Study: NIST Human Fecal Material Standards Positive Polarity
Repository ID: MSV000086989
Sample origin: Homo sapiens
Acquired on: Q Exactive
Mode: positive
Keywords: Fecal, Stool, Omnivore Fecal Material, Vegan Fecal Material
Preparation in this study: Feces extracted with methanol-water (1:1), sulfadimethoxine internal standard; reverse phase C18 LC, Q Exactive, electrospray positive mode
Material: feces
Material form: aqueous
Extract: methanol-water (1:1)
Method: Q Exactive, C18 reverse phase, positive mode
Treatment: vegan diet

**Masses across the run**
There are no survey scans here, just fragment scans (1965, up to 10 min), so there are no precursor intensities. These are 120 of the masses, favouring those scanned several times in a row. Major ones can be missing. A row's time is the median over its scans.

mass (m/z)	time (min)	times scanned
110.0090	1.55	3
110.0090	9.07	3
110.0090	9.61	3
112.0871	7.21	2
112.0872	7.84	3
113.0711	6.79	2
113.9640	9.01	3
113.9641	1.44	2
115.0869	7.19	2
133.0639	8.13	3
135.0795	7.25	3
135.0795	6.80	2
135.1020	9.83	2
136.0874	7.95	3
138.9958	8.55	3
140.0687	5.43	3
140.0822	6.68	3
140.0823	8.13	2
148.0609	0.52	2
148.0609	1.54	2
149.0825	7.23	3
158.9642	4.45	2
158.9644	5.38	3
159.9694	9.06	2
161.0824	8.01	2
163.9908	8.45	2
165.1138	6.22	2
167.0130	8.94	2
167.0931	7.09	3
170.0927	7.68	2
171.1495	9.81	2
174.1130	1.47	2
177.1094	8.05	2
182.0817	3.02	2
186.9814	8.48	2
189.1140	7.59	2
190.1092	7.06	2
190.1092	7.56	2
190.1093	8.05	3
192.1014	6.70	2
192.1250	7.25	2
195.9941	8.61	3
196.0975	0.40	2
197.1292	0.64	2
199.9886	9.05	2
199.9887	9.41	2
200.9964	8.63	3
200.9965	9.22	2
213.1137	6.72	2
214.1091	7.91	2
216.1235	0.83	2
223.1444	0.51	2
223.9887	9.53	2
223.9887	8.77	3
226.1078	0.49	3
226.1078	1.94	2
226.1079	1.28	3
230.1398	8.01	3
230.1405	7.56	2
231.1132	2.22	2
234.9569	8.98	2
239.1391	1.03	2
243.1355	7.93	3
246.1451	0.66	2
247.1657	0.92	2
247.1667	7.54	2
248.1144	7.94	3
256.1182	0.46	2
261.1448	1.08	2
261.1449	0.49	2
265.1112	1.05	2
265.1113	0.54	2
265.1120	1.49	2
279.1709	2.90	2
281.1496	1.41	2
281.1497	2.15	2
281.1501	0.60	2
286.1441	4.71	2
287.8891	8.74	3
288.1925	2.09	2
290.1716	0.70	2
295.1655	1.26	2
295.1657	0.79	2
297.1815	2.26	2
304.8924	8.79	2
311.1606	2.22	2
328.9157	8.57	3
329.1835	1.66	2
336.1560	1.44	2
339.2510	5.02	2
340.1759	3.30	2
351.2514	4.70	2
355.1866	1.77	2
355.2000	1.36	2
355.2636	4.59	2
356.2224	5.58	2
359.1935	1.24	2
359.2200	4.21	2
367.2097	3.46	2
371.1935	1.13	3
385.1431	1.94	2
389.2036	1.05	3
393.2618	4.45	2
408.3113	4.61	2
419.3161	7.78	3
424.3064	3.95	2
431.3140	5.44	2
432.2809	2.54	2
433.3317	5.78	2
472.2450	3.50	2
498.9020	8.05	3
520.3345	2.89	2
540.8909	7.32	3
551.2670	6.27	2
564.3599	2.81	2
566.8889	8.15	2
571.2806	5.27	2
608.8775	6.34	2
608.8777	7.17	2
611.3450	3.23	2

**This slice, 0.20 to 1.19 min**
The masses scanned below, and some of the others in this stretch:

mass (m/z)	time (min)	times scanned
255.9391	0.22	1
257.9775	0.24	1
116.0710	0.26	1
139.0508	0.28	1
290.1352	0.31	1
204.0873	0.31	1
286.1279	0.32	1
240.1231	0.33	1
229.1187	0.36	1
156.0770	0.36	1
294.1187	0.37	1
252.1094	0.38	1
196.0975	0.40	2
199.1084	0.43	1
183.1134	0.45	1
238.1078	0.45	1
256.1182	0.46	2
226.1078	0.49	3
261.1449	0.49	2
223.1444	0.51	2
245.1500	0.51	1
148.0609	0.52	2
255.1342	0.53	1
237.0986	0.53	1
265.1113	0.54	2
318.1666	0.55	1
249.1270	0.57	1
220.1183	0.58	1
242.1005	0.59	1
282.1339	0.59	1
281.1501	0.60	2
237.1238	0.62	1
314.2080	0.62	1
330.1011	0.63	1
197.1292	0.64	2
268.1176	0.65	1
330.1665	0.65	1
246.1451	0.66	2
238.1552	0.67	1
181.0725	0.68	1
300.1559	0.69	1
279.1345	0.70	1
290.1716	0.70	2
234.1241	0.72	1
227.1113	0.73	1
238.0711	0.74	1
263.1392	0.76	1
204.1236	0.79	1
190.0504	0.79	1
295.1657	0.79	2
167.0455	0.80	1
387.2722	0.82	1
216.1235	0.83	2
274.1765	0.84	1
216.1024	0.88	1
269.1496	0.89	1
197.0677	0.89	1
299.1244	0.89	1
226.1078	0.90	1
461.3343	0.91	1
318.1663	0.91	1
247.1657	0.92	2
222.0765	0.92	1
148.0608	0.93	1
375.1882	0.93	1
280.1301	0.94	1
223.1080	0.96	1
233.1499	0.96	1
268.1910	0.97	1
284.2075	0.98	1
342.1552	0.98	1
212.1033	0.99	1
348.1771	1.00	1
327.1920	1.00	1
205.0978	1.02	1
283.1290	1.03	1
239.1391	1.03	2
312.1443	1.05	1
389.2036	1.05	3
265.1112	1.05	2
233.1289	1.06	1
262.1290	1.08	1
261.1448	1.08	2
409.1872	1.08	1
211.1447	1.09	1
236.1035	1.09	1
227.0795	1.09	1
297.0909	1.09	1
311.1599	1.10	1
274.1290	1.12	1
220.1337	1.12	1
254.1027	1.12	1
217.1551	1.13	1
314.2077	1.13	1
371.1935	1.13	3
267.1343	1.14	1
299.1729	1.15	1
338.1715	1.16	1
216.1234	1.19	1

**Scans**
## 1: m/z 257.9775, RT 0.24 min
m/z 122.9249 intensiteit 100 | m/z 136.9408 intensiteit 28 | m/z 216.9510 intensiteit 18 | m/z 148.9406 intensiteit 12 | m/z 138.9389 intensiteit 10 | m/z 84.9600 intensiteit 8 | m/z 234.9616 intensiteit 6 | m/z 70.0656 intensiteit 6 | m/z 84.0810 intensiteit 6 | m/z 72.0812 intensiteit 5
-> Reads as inorganic or metal-containing ion.

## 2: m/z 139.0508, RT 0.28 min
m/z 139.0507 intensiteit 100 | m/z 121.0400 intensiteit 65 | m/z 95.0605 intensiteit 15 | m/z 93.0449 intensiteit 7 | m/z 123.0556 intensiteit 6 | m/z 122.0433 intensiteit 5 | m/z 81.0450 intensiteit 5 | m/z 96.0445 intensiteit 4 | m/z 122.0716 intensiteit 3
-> Putatively Urocanic acid (C6H6N2O2, [M+H]+): O=C(O)C=Cc1c[nH]cn1.
Fragment ions:
  139.0507 = C6H7N2O2+ precursor
  121.0400 = C6H5N2O+
  95.0605 = C5H7N2+
  93.0449 = C5H5N2+

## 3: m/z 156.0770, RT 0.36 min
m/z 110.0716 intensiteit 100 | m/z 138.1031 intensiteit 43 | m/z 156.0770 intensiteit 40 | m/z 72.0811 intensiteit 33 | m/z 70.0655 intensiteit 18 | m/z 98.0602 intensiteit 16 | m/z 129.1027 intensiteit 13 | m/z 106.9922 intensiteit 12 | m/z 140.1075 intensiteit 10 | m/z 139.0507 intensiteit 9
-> Appears at about the same time as scan 2, and the two masses fit one molecule, C6H6N2O2, as [M+H]+ there and [M+NH4]+ here. So this ion is probably C6H10N3O2+.
Structure candidates for C6H9N3O2 [M+H]+, most likely first:
  histidine, NC(Cc1c[nH]cn1)C(=O)O: 0.22
  none of these: 0.78
Fragment ions:
  156.0770 = C6H10N3O2+ precursor
  139.0507 = C6H7N2O2+
  110.0716 = C5H8N3+
  98.0602 = C5H8NO+
  72.0811 = C4H10N+
  70.0655 = C4H8N+

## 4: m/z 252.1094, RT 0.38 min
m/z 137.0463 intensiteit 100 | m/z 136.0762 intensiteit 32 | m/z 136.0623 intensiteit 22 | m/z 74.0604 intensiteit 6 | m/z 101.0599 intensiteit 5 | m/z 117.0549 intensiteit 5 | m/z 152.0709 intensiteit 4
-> Tentatively Deoxyadenosine, Nc1ncnc2c1ncn2C1CC(O)C(CO)O1 (C10H13N5O3, [M+H]+). Likely class: Purine nucleosides.
Structure candidates for C10H13N5O3 [M+H]+, most likely first:
  Deoxyadenosine, Nc1ncnc2c1ncn2C1CC(O)C(CO)O1: 0.54
  cordycepin, Nc1ncnc2c1ncn2C1OC(CO)CC1O: 0.03
  none of these: 0.43
Fragment ions:
  152.0709 = C8H10NO2+
  137.0463 = C5H5N4O+
  136.0762 = C8H10NO+
  136.0623 = C5H6N5+
  117.0549 = C5H9O3+
  101.0599 = C5H9O2+
  74.0604 = C3H8NO+

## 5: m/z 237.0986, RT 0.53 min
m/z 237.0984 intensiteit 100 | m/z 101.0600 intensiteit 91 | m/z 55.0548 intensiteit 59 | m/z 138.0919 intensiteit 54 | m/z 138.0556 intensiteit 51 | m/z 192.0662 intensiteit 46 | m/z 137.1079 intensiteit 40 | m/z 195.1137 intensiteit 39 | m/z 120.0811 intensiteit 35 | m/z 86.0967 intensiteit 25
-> Candidate ion formulas, none certain: C10H13N4O3+ 0.83. Top candidate: [M+H]+ of C10H12N4O3. Under C10H13N4O3+: assigned product ions: 138.0919 C8H12NO+, 138.0556 C7H8NO2+, 137.1079 C8H13N2+, 120.0811 C8H10N+, 101.0600 C5H9O2+, 55.0548 C4H7+. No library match.

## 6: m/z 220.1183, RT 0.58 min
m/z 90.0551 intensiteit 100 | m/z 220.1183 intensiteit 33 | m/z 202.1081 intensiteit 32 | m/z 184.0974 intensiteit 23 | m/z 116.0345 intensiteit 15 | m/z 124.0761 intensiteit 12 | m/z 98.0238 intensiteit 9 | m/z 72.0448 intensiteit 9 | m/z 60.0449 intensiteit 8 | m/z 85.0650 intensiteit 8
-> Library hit: pantothenic acid; C9H17NO5; [M+H]+; CC(C)(CO)C(O)C(=O)NCCC(=O)O. Class: Organic oxygen compounds / Organooxygen compounds.
Fragment ions:
  220.1183 = C9H18NO5+ precursor
  202.1081 = C9H16NO4+
  184.0974 = C9H14NO3+
  124.0761 = C7H10NO+
  116.0345 = C4H6NO3+ (piece *C(=O)NCCC(=O)O)
  98.0238 = C4H4NO2+
  90.0551 = C3H8NO2+
  85.0650 = C5H9O+
  72.0448 = C3H6NO+

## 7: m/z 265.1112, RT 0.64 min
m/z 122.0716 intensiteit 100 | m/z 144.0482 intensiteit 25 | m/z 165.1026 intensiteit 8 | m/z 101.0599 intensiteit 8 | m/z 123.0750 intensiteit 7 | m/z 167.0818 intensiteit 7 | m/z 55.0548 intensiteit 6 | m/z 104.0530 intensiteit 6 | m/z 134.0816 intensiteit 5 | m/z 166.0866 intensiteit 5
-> The ion is C12H17N4OS+. Likely class: Diazines.
Fragment ions:
  165.1026 = C9H13N2O+
  144.0482 = C6H10NOS+
  122.0716 = C6H8N3+
  104.0530 = C4H10NS+
  55.0548 = C4H7+

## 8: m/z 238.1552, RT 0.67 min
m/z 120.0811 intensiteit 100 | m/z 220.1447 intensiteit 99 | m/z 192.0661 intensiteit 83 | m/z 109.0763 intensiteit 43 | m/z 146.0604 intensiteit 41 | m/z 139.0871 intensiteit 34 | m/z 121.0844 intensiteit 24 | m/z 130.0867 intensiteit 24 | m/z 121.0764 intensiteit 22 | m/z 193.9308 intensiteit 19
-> Ion formula probably C12H20N3O2+.
Fragment ions:
  220.1447 = C12H18N3O+
  146.0604 = C9H8NO+
  139.0871 = C7H11N2O+
  130.0867 = C6H12NO2+
  121.0764 = C7H9N2+
  120.0811 = C8H10N+
  109.0763 = C6H9N2+

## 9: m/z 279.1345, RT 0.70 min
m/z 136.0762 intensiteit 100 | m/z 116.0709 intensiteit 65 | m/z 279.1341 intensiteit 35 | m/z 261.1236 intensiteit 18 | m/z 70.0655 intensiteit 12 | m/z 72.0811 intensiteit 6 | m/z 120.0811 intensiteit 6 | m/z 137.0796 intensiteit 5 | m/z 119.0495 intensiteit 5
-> [M+H]+ of tyrosyl-proline (C14H18N2O4); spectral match. NC(Cc1ccc(O)cc1)C(=O)N1CCCC1C(=O)O.
Fragment ions:
  279.1341 = C14H19N2O4+ precursor
  136.0762 = C8H10NO+ tyrosine immonium
  120.0811 = C8H10N+ phenylalanine immonium
  119.0495 = C8H7O+
  116.0709 = C5H10NO2+ (piece *N1CCCC1C(=O)O)
  72.0811 = C4H10N+
  70.0655 = C4H8N+ pyrrolinium (proline/pyrrolidine immonium)

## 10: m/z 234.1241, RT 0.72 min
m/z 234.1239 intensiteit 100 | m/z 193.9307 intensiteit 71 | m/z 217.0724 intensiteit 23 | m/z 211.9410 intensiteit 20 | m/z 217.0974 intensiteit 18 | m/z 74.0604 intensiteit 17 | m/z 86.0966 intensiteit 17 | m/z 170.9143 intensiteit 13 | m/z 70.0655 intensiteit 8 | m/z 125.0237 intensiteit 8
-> Ion formula probably C12H16N3O2+. This spectrum alone may not be enough to confirm it.

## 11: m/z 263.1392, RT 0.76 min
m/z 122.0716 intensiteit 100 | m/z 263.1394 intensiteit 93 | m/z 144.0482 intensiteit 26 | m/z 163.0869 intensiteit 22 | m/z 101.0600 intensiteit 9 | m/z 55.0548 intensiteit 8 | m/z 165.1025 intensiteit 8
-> The ion is C14H19N2O3+. Another ion of the same compound would help confirm this.

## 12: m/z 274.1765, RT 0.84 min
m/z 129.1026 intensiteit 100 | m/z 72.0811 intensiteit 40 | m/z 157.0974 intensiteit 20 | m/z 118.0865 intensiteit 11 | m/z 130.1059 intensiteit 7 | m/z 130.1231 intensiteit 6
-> Ion C12H24N3O4+, likely [M+H]+ of C12H23N3O4; structure open.
Structure candidates for C12H23N3O4 [M+H]+, most likely first:
  Gly-Val-Val, CC(C)C(NC(=O)C(NC(=O)CN)C(C)C)C(=O)O: 0.45
  Val-Gly-Val, CC(C)C(N)C(=O)NCC(=O)NC(C(=O)O)C(C)C: 0.05
  none of these: 0.50
Fragment ions:
  157.0974 = C7H13N2O2+
  130.1231 = C7H16NO+
  129.1026 = C6H13N2O+
  118.0865 = C5H12NO2+
  72.0811 = C4H10N+

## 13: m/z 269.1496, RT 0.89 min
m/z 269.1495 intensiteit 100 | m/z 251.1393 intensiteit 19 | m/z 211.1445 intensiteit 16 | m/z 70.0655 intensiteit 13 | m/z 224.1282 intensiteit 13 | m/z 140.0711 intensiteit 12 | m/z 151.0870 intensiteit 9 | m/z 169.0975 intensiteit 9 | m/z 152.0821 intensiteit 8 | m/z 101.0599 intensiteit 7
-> Ion formula probably C13H21N2O4+. Another ion of the same compound would help confirm this.
Fragment ions:
  269.1495 = C13H21N2O4+ precursor
  251.1393 = C13H19N2O3+
  224.1282 = C12H18NO3+
  211.1445 = C11H19N2O2+
  169.0975 = C8H13N2O2+
  151.0870 = C8H11N2O+
  140.0711 = C7H10NO2+
  101.0599 = C5H9O2+
  70.0655 = C4H8N+

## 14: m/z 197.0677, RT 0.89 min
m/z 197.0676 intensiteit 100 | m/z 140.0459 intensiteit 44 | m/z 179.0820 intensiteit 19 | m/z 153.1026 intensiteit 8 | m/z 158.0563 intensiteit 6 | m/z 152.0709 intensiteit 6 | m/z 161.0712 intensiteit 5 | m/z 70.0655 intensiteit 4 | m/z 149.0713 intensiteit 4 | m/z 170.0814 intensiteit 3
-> Ion C7H9N4O3+, likely [M+H]+ of C7H8N4O3; structure open.
Structure candidates for C7H8N4O3 [M+H]+, most likely first:
  1,7-dimethyluric acid, Cn1c(=O)[nH]c2[nH]c(=O)n(C)c2c1=O: 0.28
  1,9-dimethyluric acid, Cn1c(=O)[nH]c2c([nH]c(=O)n2C)c1=O: 0.04
  1,3-dimethyluric acid, Cn1c(=O)c2[nH]c(=O)[nH]c2n(C)c1=O: 0.04
  none of these: 0.64
Fragment ions:
  197.0676 = C7H9N4O3+ precursor
  158.0563 = C5H8N3O3+
  140.0459 = C5H6N3O2+
  70.0655 = C4H8N+

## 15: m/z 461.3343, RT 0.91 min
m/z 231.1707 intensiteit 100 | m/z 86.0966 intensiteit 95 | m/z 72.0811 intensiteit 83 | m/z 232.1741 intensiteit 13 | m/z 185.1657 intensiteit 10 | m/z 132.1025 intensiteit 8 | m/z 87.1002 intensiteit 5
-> The ion is C22H45N4O6+. Likely class: Carboxylic acids and derivatives.
Fragment ions:
  231.1707 = C11H23N2O3+
  185.1657 = C10H21N2O+
  132.1025 = C6H14NO2+
  86.0966 = C5H12N+
  72.0811 = C4H10N+

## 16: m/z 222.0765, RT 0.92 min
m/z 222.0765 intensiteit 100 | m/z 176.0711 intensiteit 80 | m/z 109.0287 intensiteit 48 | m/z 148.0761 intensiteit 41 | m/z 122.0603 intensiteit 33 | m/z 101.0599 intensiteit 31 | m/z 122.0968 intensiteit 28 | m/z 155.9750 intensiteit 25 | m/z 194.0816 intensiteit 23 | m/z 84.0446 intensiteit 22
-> The ion is C11H12NO4+.
Fragment ions:
  222.0765 = C11H12NO4+ precursor
  194.0816 = C10H12NO3+
  176.0711 = C10H10NO2+
  148.0761 = C9H10NO+
  122.0968 = C8H12N+
  122.0603 = C7H8NO+
  109.0287 = C6H5O2+
  101.0599 = C5H9O2+
  84.0446 = C4H6NO+

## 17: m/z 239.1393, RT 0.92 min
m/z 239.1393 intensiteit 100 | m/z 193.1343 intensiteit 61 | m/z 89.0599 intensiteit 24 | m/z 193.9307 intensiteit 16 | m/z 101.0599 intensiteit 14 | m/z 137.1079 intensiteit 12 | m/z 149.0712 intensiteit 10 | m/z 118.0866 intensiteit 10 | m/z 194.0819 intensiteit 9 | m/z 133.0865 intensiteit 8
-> The ion is C12H19N2O3+.
Fragment ions:
  239.1393 = C12H19N2O3+ precursor
  194.0819 = C10H12NO3+
  193.1343 = C11H17N2O+
  149.0712 = C8H9N2O+
  137.1079 = C8H13N2+
  118.0866 = C5H12NO2+
  101.0599 = C5H9O2+

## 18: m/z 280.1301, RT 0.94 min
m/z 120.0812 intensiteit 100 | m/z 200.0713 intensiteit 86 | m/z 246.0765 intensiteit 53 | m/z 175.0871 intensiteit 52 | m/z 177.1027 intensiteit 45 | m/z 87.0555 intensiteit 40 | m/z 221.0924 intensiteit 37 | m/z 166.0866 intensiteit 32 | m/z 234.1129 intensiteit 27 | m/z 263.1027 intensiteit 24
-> Formula C13H17N3O4, ion [M+H]+. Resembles asparaginyl-phenylalanine (NC(=O)CC(N)C(=O)NC(Cc1ccccc1)C(=O)O) but not peak for peak; possibly an isomer. Belongs to Organic acids and derivatives > Carboxylic acids and derivatives.
Fragment ions:
  263.1027 = C13H15N2O4+
  221.0924 = C11H13N2O3+
  200.0713 = C12H10NO2+
  177.1027 = C10H13N2O+
  175.0871 = C10H11N2O+
  166.0866 = C9H12NO2+
  120.0812 = C8H10N+
  87.0555 = C3H7N2O+

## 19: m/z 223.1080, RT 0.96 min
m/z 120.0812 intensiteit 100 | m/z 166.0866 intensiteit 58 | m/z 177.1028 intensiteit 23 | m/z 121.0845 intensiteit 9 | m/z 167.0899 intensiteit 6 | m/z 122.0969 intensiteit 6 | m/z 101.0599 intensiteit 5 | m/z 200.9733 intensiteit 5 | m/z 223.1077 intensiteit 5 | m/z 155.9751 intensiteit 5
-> [M+H]+, C11H14N2O3, NCC(=O)NC(Cc1ccccc1)C(=O)O, Glycyl-L-phenylalanine [level 2].
Fragment ions:
  223.1077 = C11H15N2O3+ precursor
  177.1028 = C10H13N2O+
  166.0866 = C9H12NO2+ (piece *NC(Cc1ccccc1)C(=O)O)
  120.0812 = C8H10N+ phenylalanine immonium

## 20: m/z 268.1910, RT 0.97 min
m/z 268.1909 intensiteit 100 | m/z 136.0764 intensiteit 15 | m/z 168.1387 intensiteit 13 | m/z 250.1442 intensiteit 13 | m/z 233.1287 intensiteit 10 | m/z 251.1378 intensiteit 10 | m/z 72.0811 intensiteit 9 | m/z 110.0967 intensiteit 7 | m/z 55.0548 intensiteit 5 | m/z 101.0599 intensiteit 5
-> Ion formula probably C15H26NO3+.
Fragment ions:
  268.1909 = C15H26NO3+ precursor
  168.1387 = C10H18NO+
  136.0764 = C8H10NO+
  110.0967 = C7H12N+
  101.0599 = C5H9O2+
  72.0811 = C4H10N+
  55.0548 = C4H7+

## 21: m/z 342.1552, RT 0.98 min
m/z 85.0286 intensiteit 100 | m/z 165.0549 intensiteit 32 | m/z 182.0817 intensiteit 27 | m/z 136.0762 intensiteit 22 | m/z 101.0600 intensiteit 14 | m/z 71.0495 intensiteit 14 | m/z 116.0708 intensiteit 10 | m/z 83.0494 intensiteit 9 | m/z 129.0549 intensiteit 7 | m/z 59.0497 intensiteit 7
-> The ion is C16H24NO7+.
Fragment ions:
  182.0817 = C9H12NO3+
  165.0549 = C9H9O3+
  136.0762 = C8H10NO+
  129.0549 = C6H9O3+
  116.0708 = C5H10NO2+
  101.0600 = C5H9O2+
  85.0286 = C4H5O2+
  83.0494 = C5H7O+
  71.0495 = C4H7O+
  59.0497 = C3H7O+

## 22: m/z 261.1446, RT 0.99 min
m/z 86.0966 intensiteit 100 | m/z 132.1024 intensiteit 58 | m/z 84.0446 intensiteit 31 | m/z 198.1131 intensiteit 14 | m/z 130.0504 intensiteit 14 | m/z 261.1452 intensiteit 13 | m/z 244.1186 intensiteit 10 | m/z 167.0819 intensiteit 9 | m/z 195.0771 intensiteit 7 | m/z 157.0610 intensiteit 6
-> C11H20N2O5, [M+H]+: gamma-Glutamylleucine or an isomer (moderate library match). C(CC(N)C(=O)O)C(=O)NC(CC(C)C)C(=O)O. Belongs to Organic acids and derivatives > Carboxylic acids and derivatives.
Fragment ions:
  261.1452 = C11H21N2O5+ precursor
  244.1186 = C11H18NO5+
  198.1131 = C10H16NO3+
  132.1024 = C6H14NO2+
  130.0504 = C5H8NO3+
  86.0966 = C5H12N+
  84.0446 = C4H6NO+

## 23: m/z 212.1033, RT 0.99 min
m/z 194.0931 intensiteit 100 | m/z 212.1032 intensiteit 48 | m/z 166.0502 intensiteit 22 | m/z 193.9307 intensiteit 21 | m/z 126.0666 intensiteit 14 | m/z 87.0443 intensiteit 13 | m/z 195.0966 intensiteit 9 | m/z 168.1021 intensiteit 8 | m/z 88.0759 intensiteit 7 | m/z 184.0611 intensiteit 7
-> Ion C9H14N3O3+, likely [M+H]+ of C9H13N3O3; structure open.
Fragment ions:
  212.1032 = C9H14N3O3+ precursor
  194.0931 = C9H12N3O2+
  166.0502 = C8H8NO3+
  126.0666 = C5H8N3O+
  88.0759 = C4H10NO+
  87.0443 = C4H7O2+

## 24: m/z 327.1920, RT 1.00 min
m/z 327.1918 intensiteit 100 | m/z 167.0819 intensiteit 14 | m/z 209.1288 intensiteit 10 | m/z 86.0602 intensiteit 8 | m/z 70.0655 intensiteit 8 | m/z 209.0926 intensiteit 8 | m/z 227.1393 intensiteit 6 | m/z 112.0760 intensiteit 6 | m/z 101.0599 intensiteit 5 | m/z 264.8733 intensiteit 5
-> Ion C16H27N2O5+, likely [M+H]+ of C16H26N2O5; structure open.
Structure candidates for C16H26N2O5 [M+H]+, most likely first:
  CC(C)(C)OC(=O)N1CCCC(C(=O)N2CCCC2C(=O)O)C1: 0.43
  none of these: 0.57
Fragment ions:
  327.1918 = C16H27N2O5+ precursor
  227.1393 = C11H19N2O3+
  209.1288 = C11H17N2O2+
  209.0926 = C10H13N2O3+
  167.0819 = C8H11N2O2+
  112.0760 = C6H10NO+
  101.0599 = C5H9O2+
  86.0602 = C4H8NO+
  70.0655 = C4H8N+

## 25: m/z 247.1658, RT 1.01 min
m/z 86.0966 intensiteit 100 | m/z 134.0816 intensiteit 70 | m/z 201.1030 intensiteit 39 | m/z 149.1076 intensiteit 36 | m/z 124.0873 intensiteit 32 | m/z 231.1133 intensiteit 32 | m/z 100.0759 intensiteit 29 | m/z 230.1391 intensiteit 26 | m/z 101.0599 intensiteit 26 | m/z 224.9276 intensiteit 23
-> Ion C11H23N2O4+, likely [M+H]+ of C11H22N2O4; structure open.
Fragment ions:
  230.1391 = C11H20NO4+
  149.1076 = C9H13N2+
  134.0816 = C5H12NO3+
  101.0599 = C5H9O2+
  100.0759 = C5H10NO+
  86.0966 = C5H12N+

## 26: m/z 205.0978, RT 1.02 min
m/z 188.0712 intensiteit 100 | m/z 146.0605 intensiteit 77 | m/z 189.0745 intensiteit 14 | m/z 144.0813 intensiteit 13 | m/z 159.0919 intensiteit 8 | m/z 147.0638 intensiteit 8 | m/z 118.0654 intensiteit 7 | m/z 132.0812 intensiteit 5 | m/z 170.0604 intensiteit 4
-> Tryptophan, C11H12N2O2, [M+H]+, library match (level 2). SMILES NC(Cc1c[nH]c2ccccc12)C(=O)O Alternative with the same formula: O=C(O)CNCc1c[nH]c2ccccc12. Belongs to Organoheterocyclic compounds > Indoles and derivatives.
Fragment ions:
  188.0712 = C11H10NO2+
  170.0604 = C11H8NO+
  159.0919 = C10H11N2+
  146.0605 = C9H8NO+
  144.0813 = C10H10N+
  132.0812 = C9H10N+
  118.0654 = C8H8N+

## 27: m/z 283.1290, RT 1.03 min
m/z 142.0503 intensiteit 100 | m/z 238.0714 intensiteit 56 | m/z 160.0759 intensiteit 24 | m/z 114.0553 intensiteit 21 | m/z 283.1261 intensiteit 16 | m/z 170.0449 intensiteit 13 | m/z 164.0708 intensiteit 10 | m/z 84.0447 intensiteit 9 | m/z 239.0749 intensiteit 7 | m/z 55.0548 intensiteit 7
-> The ion is C13H19N2O5+.
Fragment ions:
  238.0714 = C11H12NO5+
  170.0449 = C7H8NO4+
  164.0708 = C9H10NO2+
  160.0759 = C10H10NO+
  142.0503 = C6H8NO3+
  114.0553 = C5H8NO2+
  84.0447 = C4H6NO+
  55.0548 = C4H7+

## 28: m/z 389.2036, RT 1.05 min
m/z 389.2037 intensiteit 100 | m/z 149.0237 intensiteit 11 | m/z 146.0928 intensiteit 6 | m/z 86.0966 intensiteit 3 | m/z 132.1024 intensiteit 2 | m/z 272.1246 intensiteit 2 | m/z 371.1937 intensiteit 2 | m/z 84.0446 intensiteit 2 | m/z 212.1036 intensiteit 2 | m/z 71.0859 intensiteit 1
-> Ion C16H29N4O7+, likely [M+H]+ of C16H28N4O7; structure open.
Fragment ions:
  389.2037 = C16H29N4O7+ precursor
  371.1937 = C16H27N4O6+
  272.1246 = C11H18N3O5+
  212.1036 = C9H14N3O3+
  149.0237 = C8H5O3+
  146.0928 = C5H12N3O2+
  132.1024 = C6H14NO2+
  86.0966 = C5H12N+
  84.0446 = C4H6NO+
  71.0859 = C5H11+

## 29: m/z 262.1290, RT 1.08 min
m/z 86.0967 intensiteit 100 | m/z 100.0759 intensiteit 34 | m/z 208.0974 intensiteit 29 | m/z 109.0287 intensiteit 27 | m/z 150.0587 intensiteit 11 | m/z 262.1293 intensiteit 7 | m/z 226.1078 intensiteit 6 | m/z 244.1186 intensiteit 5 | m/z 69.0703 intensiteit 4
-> Ion C11H20NO6+, likely [M+H]+ of C11H19NO6; structure open.
Structure candidates for C11H19NO6 [M+H]+, most likely first:
  CC(O)(CC(=O)O)CC(=O)NCCCCC(=O)O (in silico): 0.14
  none of these: 0.86
Fragment ions:
  262.1293 = C11H20NO6+ precursor
  244.1186 = C11H18NO5+
  226.1078 = C11H16NO4+
  208.0974 = C11H14NO3+
  109.0287 = C6H5O2+
  100.0759 = C5H10NO+
  86.0967 = C5H12N+
  69.0703 = C5H9+

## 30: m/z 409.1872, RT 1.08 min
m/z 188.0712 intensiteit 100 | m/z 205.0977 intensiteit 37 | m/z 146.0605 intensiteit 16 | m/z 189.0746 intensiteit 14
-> Appears at about the same time as scan 26, and together they fit one molecule, C11H12N2O2, as [M+H]+ there and [2M+H]+ here. The ion is then C22H25N4O4+.
Fragment ions:
  205.0977 = C11H13N2O2+
  188.0712 = C11H10NO2+
  146.0605 = C9H8NO+

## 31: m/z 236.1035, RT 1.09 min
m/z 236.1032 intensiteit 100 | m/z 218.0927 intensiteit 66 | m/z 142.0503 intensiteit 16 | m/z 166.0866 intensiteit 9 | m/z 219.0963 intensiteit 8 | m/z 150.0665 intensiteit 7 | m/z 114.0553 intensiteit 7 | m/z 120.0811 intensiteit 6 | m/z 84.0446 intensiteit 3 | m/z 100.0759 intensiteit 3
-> Ion C11H14N3O3+, likely [M+H]+ of C11H13N3O3; structure open.
Structure candidates for C11H13N3O3 [M+H]+, most likely first:
  4-[(2-oxo-1,3-dihydrobenzimidazol-5-yl)amino]butanoic acid, O=C(O)CCCNc1ccc2[nH]c(=O)[nH]c2c1: 0.17
  none of these: 0.83
Fragment ions:
  236.1032 = C11H14N3O3+ precursor
  218.0927 = C11H12N3O2+
  166.0866 = C9H12NO2+
  150.0665 = C7H8N3O+
  142.0503 = C6H8NO3+
  120.0811 = C8H10N+
  114.0553 = C5H8NO2+
  100.0759 = C5H10NO+
  84.0446 = C4H6NO+

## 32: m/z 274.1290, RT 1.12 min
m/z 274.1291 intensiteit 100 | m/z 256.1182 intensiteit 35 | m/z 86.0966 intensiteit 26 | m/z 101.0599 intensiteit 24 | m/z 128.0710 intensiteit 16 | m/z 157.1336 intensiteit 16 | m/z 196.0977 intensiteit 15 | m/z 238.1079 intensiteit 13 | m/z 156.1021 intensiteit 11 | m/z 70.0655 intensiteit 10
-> The ion is C12H20NO6+.
Fragment ions:
  274.1291 = C12H20NO6+ precursor
  256.1182 = C12H18NO5+
  238.1079 = C12H16NO4+
  196.0977 = C10H14NO3+
  156.1021 = C8H14NO2+
  128.0710 = C6H10NO2+
  101.0599 = C5H9O2+
  86.0966 = C5H12N+
  70.0655 = C4H8N+

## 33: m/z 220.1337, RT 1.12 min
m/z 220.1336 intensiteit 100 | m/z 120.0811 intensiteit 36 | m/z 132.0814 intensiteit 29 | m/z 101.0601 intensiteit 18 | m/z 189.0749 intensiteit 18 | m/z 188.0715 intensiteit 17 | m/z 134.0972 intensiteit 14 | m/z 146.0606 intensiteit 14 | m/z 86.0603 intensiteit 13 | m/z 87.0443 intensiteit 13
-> The ion is C13H18NO2+.
Structure candidates, most likely first:
  alminoprofen, C=C(C)CNc1ccc(C(C)C(=O)O)cc1 as [M+H]+: 0.21
  5-[(2-hydroxy-2-phenylethyl)amino]pentanoic acid, O=C(O)CCCCNCC(O)c1ccccc1 as [M+H-H2O]+: 0.03
  none of these: 0.76
Fragment ions:
  220.1336 = C13H18NO2+ precursor
  146.0606 = C9H8NO+
  134.0972 = C9H12N+
  132.0814 = C9H10N+
  120.0811 = C8H10N+
  101.0601 = C5H9O2+
  87.0443 = C4H7O2+
  86.0603 = C4H8NO+

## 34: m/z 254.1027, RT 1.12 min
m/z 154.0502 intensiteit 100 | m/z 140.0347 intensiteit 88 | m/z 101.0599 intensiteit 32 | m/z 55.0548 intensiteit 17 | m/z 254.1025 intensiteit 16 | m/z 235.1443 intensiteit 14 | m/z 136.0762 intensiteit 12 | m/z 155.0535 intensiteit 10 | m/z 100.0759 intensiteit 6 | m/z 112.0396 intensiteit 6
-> The ion is C12H16NO5+.
Fragment ions:
  254.1025 = C12H16NO5+ precursor
  154.0502 = C7H8NO3+
  140.0347 = C6H6NO3+
  136.0762 = C8H10NO+
  112.0396 = C5H6NO2+
  101.0599 = C5H9O2+
  100.0759 = C5H10NO+
  55.0548 = C4H7+

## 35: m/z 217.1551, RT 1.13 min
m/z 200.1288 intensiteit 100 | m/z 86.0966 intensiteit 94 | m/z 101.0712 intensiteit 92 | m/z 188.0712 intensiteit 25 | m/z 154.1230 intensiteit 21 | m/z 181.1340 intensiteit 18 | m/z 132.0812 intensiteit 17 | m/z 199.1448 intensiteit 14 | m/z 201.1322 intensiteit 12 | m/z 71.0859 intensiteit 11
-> Ion C10H21N2O3+, likely [M+H]+ of C10H20N2O3; structure open. Likely class: Carboxylic acids and derivatives.
Structure candidates for C10H20N2O3 [M+H]+, most likely first:
  CCCCCC(=O)NC(CCN)C(=O)O (in silico): 0.21
  none of these: 0.79
Fragment ions:
  200.1288 = C10H18NO3+
  199.1448 = C10H19N2O2+
  181.1340 = C10H17N2O+
  154.1230 = C9H16NO+
  132.0812 = C9H10N+
  101.0712 = C4H9N2O+
  86.0966 = C5H12N+
  71.0859 = C5H11+

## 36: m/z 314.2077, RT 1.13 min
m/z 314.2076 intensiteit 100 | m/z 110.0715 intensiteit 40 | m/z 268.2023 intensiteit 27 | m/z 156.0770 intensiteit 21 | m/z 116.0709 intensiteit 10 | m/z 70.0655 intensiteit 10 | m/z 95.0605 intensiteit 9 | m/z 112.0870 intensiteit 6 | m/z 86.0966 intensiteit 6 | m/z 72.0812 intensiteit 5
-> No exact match. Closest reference: a known compound, CCCCCCCCC(=O)NC(Cc1c[nH]cn1)C(=O)O ([M+H]+ 296.1969), shifted by +18.0106 (+H2O). 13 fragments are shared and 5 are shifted. That gives C15H28N3O4+. The scaffold is a hypothesis.
Fragment ions:
  314.2076 = C15H28N3O4+ precursor
  268.2023 = C14H26N3O2+
  156.0770 = C6H10N3O2+
  116.0709 = C5H10NO2+
  112.0870 = C5H10N3+
  110.0715 = C5H8N3+
  95.0605 = C5H7N2+
  86.0966 = C5H12N+
  72.0812 = C4H10N+
  70.0655 = C4H8N+

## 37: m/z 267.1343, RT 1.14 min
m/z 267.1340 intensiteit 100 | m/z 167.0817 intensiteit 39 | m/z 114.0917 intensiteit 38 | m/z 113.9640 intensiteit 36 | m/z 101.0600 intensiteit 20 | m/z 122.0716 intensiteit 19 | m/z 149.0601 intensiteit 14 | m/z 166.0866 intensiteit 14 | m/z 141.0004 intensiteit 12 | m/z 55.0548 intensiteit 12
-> The ion is C13H19N2O4+.
Fragment ions:
  267.1340 = C13H19N2O4+ precursor
  167.0817 = C8H11N2O2+
  166.0866 = C9H12NO2+
  149.0601 = C9H9O2+
  114.0917 = C6H12NO+
  101.0600 = C5H9O2+
  55.0548 = C4H7+

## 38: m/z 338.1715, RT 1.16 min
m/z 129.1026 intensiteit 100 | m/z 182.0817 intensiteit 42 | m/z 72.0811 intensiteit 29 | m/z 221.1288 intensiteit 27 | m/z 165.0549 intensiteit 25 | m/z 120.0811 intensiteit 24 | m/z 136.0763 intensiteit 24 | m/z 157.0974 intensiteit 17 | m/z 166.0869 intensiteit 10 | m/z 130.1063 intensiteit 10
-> Ion C16H24N3O5+, likely [M+H]+ of C16H23N3O5; structure open.
Structure candidates for C16H23N3O5 [M+H]+, most likely first:
  Gly-Val-Tyr, CC(C)C(NC(=O)CN)C(=O)NC(Cc1ccc(O)cc1)C(=O)O: 0.19
  Val-Gly-Tyr, CC(C)C(N)C(=O)NCC(=O)NC(Cc1ccc(O)cc1)C(=O)O: 0.04
  none of these: 0.77
Fragment ions:
  221.1288 = C12H17N2O2+
  182.0817 = C9H12NO3+
  166.0869 = C9H12NO2+
  165.0549 = C9H9O3+
  157.0974 = C7H13N2O2+
  136.0763 = C8H10NO+
  129.1026 = C6H13N2O+
  120.0811 = C8H10N+
  72.0811 = C4H10N+

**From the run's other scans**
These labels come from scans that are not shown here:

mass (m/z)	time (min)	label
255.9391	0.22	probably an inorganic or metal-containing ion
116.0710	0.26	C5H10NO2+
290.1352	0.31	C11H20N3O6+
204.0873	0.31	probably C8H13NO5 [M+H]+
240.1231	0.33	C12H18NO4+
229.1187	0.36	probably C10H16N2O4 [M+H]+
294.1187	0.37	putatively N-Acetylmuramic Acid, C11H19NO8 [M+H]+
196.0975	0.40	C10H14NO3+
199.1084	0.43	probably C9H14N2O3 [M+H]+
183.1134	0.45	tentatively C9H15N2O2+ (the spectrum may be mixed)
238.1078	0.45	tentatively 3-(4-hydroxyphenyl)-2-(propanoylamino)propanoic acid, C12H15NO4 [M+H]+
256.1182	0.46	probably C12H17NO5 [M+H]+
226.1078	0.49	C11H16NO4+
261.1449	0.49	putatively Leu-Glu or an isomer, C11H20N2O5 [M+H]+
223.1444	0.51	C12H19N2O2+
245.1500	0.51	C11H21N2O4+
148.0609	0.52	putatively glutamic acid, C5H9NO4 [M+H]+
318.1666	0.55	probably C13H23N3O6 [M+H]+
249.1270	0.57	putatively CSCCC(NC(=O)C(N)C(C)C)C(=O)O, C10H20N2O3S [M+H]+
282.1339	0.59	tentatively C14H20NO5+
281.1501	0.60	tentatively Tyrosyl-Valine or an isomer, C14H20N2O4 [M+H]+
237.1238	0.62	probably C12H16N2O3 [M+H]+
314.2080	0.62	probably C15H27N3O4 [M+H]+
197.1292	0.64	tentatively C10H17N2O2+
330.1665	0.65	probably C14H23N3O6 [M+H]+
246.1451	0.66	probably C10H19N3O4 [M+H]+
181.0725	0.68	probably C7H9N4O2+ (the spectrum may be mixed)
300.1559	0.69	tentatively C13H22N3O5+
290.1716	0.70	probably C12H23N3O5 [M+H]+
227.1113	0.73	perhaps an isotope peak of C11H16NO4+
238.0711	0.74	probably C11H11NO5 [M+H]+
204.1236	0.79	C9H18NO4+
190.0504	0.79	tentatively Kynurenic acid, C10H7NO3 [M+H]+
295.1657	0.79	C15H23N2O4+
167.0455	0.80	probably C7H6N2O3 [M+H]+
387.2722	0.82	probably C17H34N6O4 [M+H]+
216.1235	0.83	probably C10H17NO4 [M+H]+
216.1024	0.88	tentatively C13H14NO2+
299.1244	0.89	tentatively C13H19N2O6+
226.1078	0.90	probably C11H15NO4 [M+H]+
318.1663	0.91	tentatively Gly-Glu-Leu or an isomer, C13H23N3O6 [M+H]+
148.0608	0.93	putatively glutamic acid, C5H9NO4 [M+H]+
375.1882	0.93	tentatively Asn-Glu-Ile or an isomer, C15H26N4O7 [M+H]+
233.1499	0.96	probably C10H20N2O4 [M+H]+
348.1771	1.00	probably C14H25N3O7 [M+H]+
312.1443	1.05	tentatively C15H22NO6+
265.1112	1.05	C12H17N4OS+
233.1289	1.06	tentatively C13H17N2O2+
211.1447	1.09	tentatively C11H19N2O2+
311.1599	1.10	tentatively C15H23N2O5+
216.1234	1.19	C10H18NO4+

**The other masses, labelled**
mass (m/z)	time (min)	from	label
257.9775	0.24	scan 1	probably an inorganic or metal-containing ion
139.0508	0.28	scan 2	putatively Urocanic acid, C6H6N2O2 [M+H]+
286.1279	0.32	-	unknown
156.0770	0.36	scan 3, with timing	probably [M+NH4]+ of the molecule that gives 139.0508 (putatively Urocanic acid)
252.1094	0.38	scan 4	tentatively Deoxyadenosine, C10H13N5O3 [M+H]+
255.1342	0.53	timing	probably [M+NH4]+ of the molecule that gives 238.1078 (C12H15NO4)
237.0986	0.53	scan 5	unknown
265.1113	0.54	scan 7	C12H17N4OS+
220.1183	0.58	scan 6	putatively pantothenic acid, C9H17NO5 [M+H]+
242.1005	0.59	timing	probably [M+Na]+ of the molecule that gives 220.1183 (putatively pantothenic acid)
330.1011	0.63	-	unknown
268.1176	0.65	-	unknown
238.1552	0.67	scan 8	tentatively C12H20N3O2+
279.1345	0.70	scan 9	putatively tyrosyl-proline, C14H18N2O4 [M+H]+
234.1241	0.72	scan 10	tentatively C12H16N3O2+
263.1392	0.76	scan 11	probably C14H19N2O3+
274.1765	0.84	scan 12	probably C12H23N3O4 [M+H]+
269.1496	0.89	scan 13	tentatively C13H21N2O4+
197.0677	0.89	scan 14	probably C7H8N4O3 [M+H]+
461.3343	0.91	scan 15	C22H45N4O6+
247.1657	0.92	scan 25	probably C11H22N2O4 [M+H]+
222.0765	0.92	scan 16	C11H12NO4+
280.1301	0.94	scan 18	tentatively asparaginyl-phenylalanine or an isomer, C13H17N3O4 [M+H]+
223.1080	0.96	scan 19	putatively Glycyl-L-phenylalanine, C11H14N2O3 [M+H]+
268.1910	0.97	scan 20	tentatively C15H26NO3+
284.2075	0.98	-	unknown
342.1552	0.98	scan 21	C16H24NO7+
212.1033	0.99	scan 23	probably C9H13N3O3 [M+H]+
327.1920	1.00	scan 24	probably C16H26N2O5 [M+H]+
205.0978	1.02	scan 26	putatively Tryptophan or an isomer, C11H12N2O2 [M+H]+
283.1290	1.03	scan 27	C13H19N2O5+
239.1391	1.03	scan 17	C12H19N2O3+
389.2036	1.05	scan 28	probably C16H28N4O7 [M+H]+
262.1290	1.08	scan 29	probably C11H19NO6 [M+H]+
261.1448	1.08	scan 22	tentatively gamma-Glutamylleucine or an isomer, C11H20N2O5 [M+H]+
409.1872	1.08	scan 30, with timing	probably [2M+H]+ of the molecule that gives 205.0978 (putatively Tryptophan or an isomer)
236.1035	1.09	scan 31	probably C11H13N3O3 [M+H]+
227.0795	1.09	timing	probably [M+Na]+ of the molecule that gives 205.0978 (putatively Tryptophan or an isomer)
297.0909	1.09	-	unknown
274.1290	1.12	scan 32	C12H20NO6+
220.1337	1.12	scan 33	C13H18NO2+
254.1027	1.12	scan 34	C12H16NO5+
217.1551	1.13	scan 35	probably C10H20N2O3 [M+H]+
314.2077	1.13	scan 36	C15H28N3O4+
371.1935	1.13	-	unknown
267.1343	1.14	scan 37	C13H19N2O4+
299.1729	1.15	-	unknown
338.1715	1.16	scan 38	probably C16H23N3O5 [M+H]+

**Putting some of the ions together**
- At 0.28 min, 2 masses probably come from one molecule, putatively Urocanic acid (C6H6N2O2): 139.0508 [M+H]+ and 156.0770 [M+NH4]+.
- At 0.45 min, 2 masses probably come from one molecule, tentatively 3-(4-hydroxyphenyl)-2-(propanoylamino)propanoic acid (C12H15NO4): 238.1078 [M+H]+ and 255.1342 [M+NH4]+.
- At 0.58 min, 2 masses probably come from one molecule, putatively pantothenic acid (C9H17NO5): 220.1183 [M+H]+ and 242.1005 [M+Na]+.
- At 1.02 min, 3 masses probably come from one molecule, putatively Tryptophan or an isomer (C11H12N2O2): 205.0978 [M+H]+, 227.0795 [M+Na]+ and 409.1872 [2M+H]+.